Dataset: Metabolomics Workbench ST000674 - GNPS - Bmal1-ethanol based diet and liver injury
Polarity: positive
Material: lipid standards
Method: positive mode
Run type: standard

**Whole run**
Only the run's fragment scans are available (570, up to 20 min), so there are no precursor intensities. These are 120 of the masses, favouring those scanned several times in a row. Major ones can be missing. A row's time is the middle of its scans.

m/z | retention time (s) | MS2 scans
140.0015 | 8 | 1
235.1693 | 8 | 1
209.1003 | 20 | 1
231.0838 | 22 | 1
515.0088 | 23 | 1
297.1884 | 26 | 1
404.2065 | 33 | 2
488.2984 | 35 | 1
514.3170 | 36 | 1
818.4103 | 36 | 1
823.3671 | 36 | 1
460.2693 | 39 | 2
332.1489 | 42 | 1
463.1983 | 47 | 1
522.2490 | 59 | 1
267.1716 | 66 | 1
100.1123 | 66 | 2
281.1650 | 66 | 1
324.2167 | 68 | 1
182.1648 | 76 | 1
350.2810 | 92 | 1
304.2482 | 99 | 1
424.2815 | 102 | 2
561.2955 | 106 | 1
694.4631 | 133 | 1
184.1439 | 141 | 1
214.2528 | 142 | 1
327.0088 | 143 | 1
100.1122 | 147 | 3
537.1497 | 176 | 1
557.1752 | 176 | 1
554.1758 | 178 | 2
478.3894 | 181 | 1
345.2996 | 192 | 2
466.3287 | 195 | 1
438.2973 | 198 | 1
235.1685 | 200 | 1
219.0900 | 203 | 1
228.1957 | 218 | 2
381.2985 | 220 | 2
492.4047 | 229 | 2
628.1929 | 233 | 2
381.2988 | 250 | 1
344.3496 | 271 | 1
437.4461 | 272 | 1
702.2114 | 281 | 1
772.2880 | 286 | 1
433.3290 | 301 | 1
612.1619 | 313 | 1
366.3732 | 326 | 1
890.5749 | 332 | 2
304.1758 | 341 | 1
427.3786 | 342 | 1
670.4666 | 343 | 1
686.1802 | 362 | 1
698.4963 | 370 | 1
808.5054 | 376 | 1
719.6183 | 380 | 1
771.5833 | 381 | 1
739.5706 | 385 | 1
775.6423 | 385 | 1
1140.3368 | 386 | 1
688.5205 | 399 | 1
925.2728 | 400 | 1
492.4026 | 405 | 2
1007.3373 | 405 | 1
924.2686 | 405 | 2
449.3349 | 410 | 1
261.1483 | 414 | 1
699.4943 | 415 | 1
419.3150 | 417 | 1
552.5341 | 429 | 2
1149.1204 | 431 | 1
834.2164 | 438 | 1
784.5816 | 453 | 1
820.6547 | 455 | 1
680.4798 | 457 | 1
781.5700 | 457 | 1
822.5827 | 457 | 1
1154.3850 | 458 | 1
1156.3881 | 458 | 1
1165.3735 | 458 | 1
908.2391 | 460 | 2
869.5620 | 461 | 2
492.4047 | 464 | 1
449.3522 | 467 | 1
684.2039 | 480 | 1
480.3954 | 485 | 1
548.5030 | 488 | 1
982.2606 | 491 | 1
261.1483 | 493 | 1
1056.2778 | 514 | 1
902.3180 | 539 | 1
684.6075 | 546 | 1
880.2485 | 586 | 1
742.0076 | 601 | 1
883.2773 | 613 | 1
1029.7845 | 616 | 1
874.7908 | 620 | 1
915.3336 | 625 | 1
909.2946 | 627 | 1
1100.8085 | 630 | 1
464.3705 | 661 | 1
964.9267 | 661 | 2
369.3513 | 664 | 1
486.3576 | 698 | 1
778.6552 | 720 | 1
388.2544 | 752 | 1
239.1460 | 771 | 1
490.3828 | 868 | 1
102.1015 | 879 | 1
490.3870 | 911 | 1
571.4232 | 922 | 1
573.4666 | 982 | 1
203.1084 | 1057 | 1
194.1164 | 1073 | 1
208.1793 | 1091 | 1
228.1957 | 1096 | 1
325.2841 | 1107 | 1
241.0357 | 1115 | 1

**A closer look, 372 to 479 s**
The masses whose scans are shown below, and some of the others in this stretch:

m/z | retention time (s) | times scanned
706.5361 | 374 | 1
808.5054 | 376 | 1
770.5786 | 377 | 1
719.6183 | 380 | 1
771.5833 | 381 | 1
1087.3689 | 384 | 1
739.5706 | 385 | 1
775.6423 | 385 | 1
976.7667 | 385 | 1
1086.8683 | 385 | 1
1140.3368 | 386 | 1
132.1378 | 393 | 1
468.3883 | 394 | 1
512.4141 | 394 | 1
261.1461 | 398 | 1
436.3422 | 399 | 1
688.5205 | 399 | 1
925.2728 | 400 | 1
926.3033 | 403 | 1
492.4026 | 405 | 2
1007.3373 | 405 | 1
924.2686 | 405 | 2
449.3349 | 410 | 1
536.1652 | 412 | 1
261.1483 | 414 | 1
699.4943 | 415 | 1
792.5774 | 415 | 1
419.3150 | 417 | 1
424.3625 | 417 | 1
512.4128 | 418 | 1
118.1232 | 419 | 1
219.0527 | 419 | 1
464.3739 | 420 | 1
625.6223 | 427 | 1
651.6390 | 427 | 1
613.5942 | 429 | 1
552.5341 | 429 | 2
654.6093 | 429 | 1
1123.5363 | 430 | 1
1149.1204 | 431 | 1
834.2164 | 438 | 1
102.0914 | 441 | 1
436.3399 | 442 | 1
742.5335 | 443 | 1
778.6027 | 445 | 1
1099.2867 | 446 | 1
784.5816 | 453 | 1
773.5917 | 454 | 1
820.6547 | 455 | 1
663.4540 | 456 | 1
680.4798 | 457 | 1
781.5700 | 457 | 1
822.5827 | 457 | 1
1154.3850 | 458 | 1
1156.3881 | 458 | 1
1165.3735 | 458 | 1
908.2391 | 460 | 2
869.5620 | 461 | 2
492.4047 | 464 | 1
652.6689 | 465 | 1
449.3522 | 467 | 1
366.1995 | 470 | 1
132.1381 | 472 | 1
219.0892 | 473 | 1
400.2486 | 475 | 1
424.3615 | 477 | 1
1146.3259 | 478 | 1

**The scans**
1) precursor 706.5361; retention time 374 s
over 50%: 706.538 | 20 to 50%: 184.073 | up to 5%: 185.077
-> PC 30:0, C38H76NO8P, [M+H]+; phosphatidylcholine by its class-specific fragments.
Peak assignments:
m/z 706.538 C38H77NO8P+ (precursor)
m/z 184.073 C5H15NO4P+

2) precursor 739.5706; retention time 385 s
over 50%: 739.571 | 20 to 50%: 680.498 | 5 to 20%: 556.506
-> Ion C40H81N2NaO6P+, likely [M+Na]+ of C40H81N2O6P; structure open. Likely class: Sphingolipids.
Peak assignments:
m/z 739.571 C40H81N2NaO6P+ (precursor)
m/z 680.498 C37H72NNaO6P+

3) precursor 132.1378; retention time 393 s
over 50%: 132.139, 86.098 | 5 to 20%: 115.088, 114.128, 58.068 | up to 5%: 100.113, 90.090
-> Ion C7H18NO+, likely [M+H]+ of C7H17NO; structure open. Likely class: Organonitrogen compounds.
Peak assignments:
m/z 132.139 C7H18NO+ (precursor)
m/z 114.128 C7H16N+
m/z 100.113 C6H14N+
m/z 90.090 C4H12NO+
m/z 86.098 C5H12N+

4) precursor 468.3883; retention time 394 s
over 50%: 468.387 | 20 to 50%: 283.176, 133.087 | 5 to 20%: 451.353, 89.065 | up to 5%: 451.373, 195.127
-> Ion C24H54NO7+, likely [M+NH4]+ of C24H50O7; structure open. Likely class: Organooxygen compounds.
Chance of each structure for C24H50O7 [M+NH4]+:
Hexaethylene glycol monododecyl ether, CCCCCCCCCCCCOCCOCCOCCOCCOCCOCCO, p=0.26
CCCCCCCCCCC(C)OCCOCCOCCOCCOCCOCCO (in silico), p=0.04
CCCCCCCC(CCCC)OCCOCCOCCOCCOCCOCCO, p=0.03
other, p=0.67
Peak assignments:
m/z 468.387 C24H54NO7+ (precursor)
m/z 283.176 C12H27O7+

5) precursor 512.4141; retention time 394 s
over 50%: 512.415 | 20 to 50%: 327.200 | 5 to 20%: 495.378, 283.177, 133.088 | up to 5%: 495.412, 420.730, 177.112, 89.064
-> Ion C26H58NO8+, likely [M+NH4]+ of C26H54O8; structure open. Likely class: Organooxygen compounds.
Chance of each structure for C26H54O8 [M+NH4]+:
Dodecylheptaglycol, CCCCCCCCCCCCOCCOCCOCCOCCOCCOCCOCCO, p=0.13
CCCCCCCCCCC(C)OCCOCCOCCOCCOCCOCCOCCO (in silico), p=0.07
CCCCCCCC(CCCC)OCCOCCOCCOCCOCCOCCOCCO, p=0.06
other, p=0.74
Peak assignments:
m/z 512.415 C26H58NO8+ (precursor)
m/z 327.200 C14H31O8+
m/z 283.177 C12H27O7+
m/z 177.112 C8H17O4+
m/z 133.088 C6H13O3+

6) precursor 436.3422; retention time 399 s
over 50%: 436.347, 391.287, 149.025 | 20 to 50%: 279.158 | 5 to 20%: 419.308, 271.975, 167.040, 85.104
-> Ion C26H46NO4+, likely [M+NH4]+ of C26H42O4; structure open. Likely class: Benzene and substituted derivatives.
Peak assignments:
m/z 436.347 C26H46NO4+ (precursor)
m/z 391.287 C24H39O4+
m/z 279.158 C16H23O4+
m/z 149.025 C8H5O3+

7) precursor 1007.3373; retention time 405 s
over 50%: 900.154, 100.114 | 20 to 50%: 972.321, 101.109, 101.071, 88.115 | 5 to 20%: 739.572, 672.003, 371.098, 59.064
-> Low-mass fragments fit 101.109 C5H13N2+, 101.071 C4H9N2O+, 100.114 C6H14N+.

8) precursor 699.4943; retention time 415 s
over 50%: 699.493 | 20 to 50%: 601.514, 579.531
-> Ion C37H73NaO8P+, likely [M+Na]+ of C37H73O8P; structure open. Likely class: Glycerophospholipids.
Peak assignments:
m/z 699.493 C37H73NaO8P+ (precursor)
m/z 601.514 C37H70NaO4+
m/z 579.531 C35H72NaO4+

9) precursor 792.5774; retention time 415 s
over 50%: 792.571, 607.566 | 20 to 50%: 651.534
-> Fragments are those of a phosphatidylserine. Mass fits PS 36:0, C42H82NO10P, as [M+H]+.
Peak assignments:
m/z 792.571 C42H83NO10P+ (precursor)
m/z 651.534 C36H76O7P+
m/z 607.566 C39H75O4+

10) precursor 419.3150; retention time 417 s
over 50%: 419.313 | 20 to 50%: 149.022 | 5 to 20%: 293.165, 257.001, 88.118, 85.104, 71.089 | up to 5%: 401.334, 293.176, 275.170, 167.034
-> Composition C26H43O4+; not identified further. Another ion of the same compound would help confirm this.

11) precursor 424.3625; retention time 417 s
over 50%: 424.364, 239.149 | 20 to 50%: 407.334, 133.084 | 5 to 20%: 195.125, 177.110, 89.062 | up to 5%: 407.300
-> Laureth-5, CCCCCCCCCCCCOCCOCCOCCOCCOCCO or a close isomer (C22H46O6, [M+NH4]+). Likely class: Organooxygen compounds.
Chance of each structure for C22H46O6 [M+NH4]+:
Laureth-5, CCCCCCCCCCCCOCCOCCOCCOCCOCCO, p=0.39
CCCCCCCCCCC(C)OCCOCCOCCOCCOCCO, p=0.04
other, p=0.57
Peak assignments:
m/z 424.364 C22H50NO6+ (precursor)
m/z 407.334 C22H47O6+
m/z 239.149 C10H23O6+
m/z 195.125 C8H19O5+

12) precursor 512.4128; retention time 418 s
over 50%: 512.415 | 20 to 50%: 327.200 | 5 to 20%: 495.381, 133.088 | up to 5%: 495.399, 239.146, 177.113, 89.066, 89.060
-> Ion C26H58NO8+, likely [M+NH4]+ of C26H54O8; structure open. Likely class: Organooxygen compounds.
Chance of each structure for C26H54O8 [M+NH4]+:
Dodecylheptaglycol, CCCCCCCCCCCCOCCOCCOCCOCCOCCOCCOCCO, p=0.13
CCCCCCCCCCC(C)OCCOCCOCCOCCOCCOCCOCCO (in silico), p=0.07
CCCCCCCC(CCCC)OCCOCCOCCOCCOCCOCCOCCO, p=0.06
other, p=0.74
Peak assignments:
m/z 512.415 C26H58NO8+ (precursor)
m/z 327.200 C14H31O8+
m/z 177.113 C8H17O4+
m/z 133.088 C6H13O3+
m/z 89.060 C4H9O2+

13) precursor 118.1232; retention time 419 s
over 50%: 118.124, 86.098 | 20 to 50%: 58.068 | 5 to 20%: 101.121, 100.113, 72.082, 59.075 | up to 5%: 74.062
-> Composition C6H16NO+; not identified further.
Peak assignments:
m/z 118.124 C6H16NO+ (precursor)
m/z 100.113 C6H14N+
m/z 86.098 C5H12N+
m/z 72.082 C4H10N+

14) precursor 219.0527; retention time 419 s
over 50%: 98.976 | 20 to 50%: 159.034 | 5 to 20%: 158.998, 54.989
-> Likely metal adduct ion.

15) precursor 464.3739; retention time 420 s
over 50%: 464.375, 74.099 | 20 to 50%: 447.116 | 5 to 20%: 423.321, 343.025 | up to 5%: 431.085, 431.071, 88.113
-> Ion formula probably C28H50NO4+. This scan alone may not settle the call.

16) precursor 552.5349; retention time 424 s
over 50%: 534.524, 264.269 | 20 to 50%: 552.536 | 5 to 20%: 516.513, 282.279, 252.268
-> The fragments point to ceramide: Cer 18:1;O2/17:0, C35H69NO3, [M+H]+.
Peak assignments:
m/z 552.536 C35H70NO3+ (precursor)
m/z 534.524 C35H68NO2+
m/z 516.513 C35H66NO+
m/z 282.279 C18H36NO+
m/z 264.269 C18H34N+
m/z 252.268 C17H34N+

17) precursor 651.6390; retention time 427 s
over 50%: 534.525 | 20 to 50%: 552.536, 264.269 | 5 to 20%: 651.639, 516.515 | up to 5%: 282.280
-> Lipid Cer 41:2;O2 (C41H79NO3, [M+NH4]+); chains and positions are not fixed.
Peak assignments:
m/z 651.639 C41H83N2O3+ (precursor)
m/z 552.536 C35H70NO3+
m/z 534.525 C35H68NO2+
m/z 282.280 C18H36NO+
m/z 264.269 C18H34N+

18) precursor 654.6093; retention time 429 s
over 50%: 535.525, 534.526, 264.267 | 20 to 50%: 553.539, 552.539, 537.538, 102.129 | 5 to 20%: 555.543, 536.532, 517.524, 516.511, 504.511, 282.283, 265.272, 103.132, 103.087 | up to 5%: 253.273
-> Low-mass fragments fit 103.087 C4H11N2O+, 102.129 C6H16N+.

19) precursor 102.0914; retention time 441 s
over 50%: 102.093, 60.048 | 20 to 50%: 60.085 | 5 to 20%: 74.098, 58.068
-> Ion formula probably C5H12NO+.

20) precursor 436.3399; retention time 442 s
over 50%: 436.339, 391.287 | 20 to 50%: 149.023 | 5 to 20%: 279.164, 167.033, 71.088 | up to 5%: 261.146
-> Ion C26H46NO4+, likely [M+NH4]+ of C26H42O4; structure open. Likely class: Benzene and substituted derivatives.
Peak assignments:
m/z 436.339 C26H46NO4+ (precursor)
m/z 391.287 C24H39O4+
m/z 167.033 C8H7O4+
m/z 149.023 C8H5O3+

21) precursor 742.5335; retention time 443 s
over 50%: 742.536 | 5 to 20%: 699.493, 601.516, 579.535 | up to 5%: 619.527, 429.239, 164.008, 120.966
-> Tentatively the lipid PE 34:0 (C39H78NO8P, [M+Na]+).
Peak assignments:
m/z 742.536 C39H78NNaO8P+ (precursor)
m/z 699.493 C37H73NaO8P+
m/z 619.527 C37H72NaO5+
m/z 601.516 C37H70NaO4+
m/z 429.239 C20H39NaO6P+
m/z 164.008 C2H8NNaO4P+

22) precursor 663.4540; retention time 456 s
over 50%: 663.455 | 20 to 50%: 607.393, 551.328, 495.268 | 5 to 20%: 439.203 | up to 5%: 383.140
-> Putatively Tris(2,4-di-tert-butylphenyl)phosphate (C42H63O4P, [M+H]+): CC(C)(C)c1ccc(OP(=O)(Oc2ccc(C(C)(C)C)cc2C(C)(C)C)Oc2ccc(C(C)(C)C)cc2C(C)(C)C)c(C(C)(C)C)c1. (Organic phosphoric acids and derivatives).
Peak assignments:
m/z 663.455 C42H64O4P+ (precursor)
m/z 607.393 C38H56O4P+
m/z 551.328 C34H48O4P+
m/z 495.268 C30H40O4P+
m/z 439.203 C26H32O4P+
m/z 383.140 C22H24O4P+

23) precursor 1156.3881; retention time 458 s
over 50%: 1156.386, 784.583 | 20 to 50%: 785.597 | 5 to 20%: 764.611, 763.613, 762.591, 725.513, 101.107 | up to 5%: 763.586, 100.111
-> Low-mass fragments fit 101.107 C5H13N2+, 100.111 C6H14N+.

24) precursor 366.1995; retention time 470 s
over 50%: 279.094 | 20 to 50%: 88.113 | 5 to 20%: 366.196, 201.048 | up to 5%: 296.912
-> Candidate ion formulas, none certain: C22H28N3S+, score 0.56. Under C22H28N3S+: fragments: 279.094 C17H15N2S+, 201.048 C11H9N2S+, 88.113 C5H14N+.

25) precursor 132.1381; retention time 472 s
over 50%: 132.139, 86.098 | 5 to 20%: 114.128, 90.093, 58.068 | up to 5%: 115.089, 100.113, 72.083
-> Ion C7H18NO+, likely [M+H]+ of C7H17NO; structure open. Likely class: Organonitrogen compounds.
Peak assignments:
m/z 132.139 C7H18NO+ (precursor)
m/z 114.128 C7H16N+
m/z 100.113 C6H14N+
m/z 90.093 C4H12NO+
m/z 86.098 C5H12N+

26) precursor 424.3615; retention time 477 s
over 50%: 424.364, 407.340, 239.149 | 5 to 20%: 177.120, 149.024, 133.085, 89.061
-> Laureth-5, CCCCCCCCCCCCOCCOCCOCCOCCOCCO or a close isomer (C22H46O6, [M+NH4]+). Likely class: Organooxygen compounds.
Chance of each structure for C22H46O6 [M+NH4]+:
Laureth-5, CCCCCCCCCCCCOCCOCCOCCOCCOCCO, p=0.39
CCCCCCCCCCC(C)OCCOCCOCCOCCOCCO, p=0.04
other, p=0.57
Peak assignments:
m/z 424.364 C22H50NO6+ (precursor)
m/z 407.340 C22H47O6+
m/z 239.149 C10H23O6+

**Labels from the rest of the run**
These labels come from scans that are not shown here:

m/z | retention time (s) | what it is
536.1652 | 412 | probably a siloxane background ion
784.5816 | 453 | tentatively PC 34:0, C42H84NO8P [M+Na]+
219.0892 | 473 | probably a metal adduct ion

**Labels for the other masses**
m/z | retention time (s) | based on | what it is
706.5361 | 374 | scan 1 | PC 30:0, C38H76NO8P [M+H]+
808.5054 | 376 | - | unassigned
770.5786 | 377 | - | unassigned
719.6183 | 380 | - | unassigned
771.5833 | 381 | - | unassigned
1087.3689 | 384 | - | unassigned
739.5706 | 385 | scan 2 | probably C40H81N2O6P [M+Na]+
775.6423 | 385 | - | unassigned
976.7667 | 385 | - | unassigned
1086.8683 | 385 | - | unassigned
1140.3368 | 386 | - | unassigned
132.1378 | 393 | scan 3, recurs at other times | probably C7H17NO [M+H]+ (perhaps background, or a peak's tail)
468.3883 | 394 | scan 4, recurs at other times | probably C24H50O7 [M+NH4]+ (perhaps background, or a peak's tail)
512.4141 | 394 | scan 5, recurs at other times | probably C26H54O8 [M+NH4]+ (perhaps background, or a peak's tail)
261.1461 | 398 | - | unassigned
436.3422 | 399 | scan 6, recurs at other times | probably C26H42O4 [M+NH4]+ (perhaps background, or a peak's tail)
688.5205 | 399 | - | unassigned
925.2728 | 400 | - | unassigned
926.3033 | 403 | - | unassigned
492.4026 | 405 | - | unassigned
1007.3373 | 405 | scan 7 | unassigned
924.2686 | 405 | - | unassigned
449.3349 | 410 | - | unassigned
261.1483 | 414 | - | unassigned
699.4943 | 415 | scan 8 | probably C37H73O8P [M+Na]+
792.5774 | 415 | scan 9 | PS 36:0, C42H82NO10P [M+H]+
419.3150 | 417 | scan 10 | probably C26H43O4+
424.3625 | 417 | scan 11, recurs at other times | Laureth-5 or an isomer, C22H46O6 [M+NH4]+, usually a lab contaminant (perhaps background, or a peak's tail)
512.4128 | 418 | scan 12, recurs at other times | probably C26H54O8 [M+NH4]+ (perhaps background, or a peak's tail)
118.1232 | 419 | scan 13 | C6H16NO+
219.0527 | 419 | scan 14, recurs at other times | probably a metal adduct ion (perhaps background, or a peak's tail)
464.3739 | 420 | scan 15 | tentatively C28H50NO4+
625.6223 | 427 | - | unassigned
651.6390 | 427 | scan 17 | Cer 41:2;O2, C41H79NO3 [M+NH4]+
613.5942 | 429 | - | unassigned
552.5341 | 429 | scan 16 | Cer 18:1;O2/17:0, C35H69NO3 [M+H]+
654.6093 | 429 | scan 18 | unassigned
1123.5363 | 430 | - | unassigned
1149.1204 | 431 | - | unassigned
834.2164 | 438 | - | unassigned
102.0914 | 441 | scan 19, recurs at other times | tentatively C5H12NO+ (perhaps background, or a peak's tail)
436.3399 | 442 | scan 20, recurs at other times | probably C26H42O4 [M+NH4]+ (perhaps background, or a peak's tail)
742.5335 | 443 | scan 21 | tentatively PE 34:0, C39H78NO8P [M+Na]+
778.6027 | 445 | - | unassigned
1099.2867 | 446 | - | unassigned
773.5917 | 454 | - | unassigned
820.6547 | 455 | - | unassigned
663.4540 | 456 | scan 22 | putatively Tris(2,4-di-tert-butylphenyl)phosphate, C42H63O4P [M+H]+, usually a lab contaminant
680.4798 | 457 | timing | probably [M+NH4]+ of the molecule that gives 663.4540 (putatively Tris(2,4-di-tert-butylphenyl)phosphate), usually a lab contaminant
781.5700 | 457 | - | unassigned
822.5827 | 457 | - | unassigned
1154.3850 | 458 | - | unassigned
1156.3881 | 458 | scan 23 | unassigned
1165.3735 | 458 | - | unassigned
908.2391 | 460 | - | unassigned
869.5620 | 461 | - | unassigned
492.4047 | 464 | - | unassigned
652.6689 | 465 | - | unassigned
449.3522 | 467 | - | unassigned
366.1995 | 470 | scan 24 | unassigned
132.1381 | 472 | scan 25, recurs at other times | probably C7H17NO [M+H]+ (perhaps background, or a peak's tail)
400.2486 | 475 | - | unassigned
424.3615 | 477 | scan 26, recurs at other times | Laureth-5 or an isomer, C22H46O6 [M+NH4]+, usually a lab contaminant (perhaps background, or a peak's tail)
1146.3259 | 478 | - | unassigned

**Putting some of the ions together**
- At 456 s, 2 masses probably come from one molecule, putatively Tris(2,4-di-tert-butylphenyl)phosphate (C42H63O4P), usually a lab contaminant: 663.4540 [M+H]+ and 680.4798 [M+NH4]+.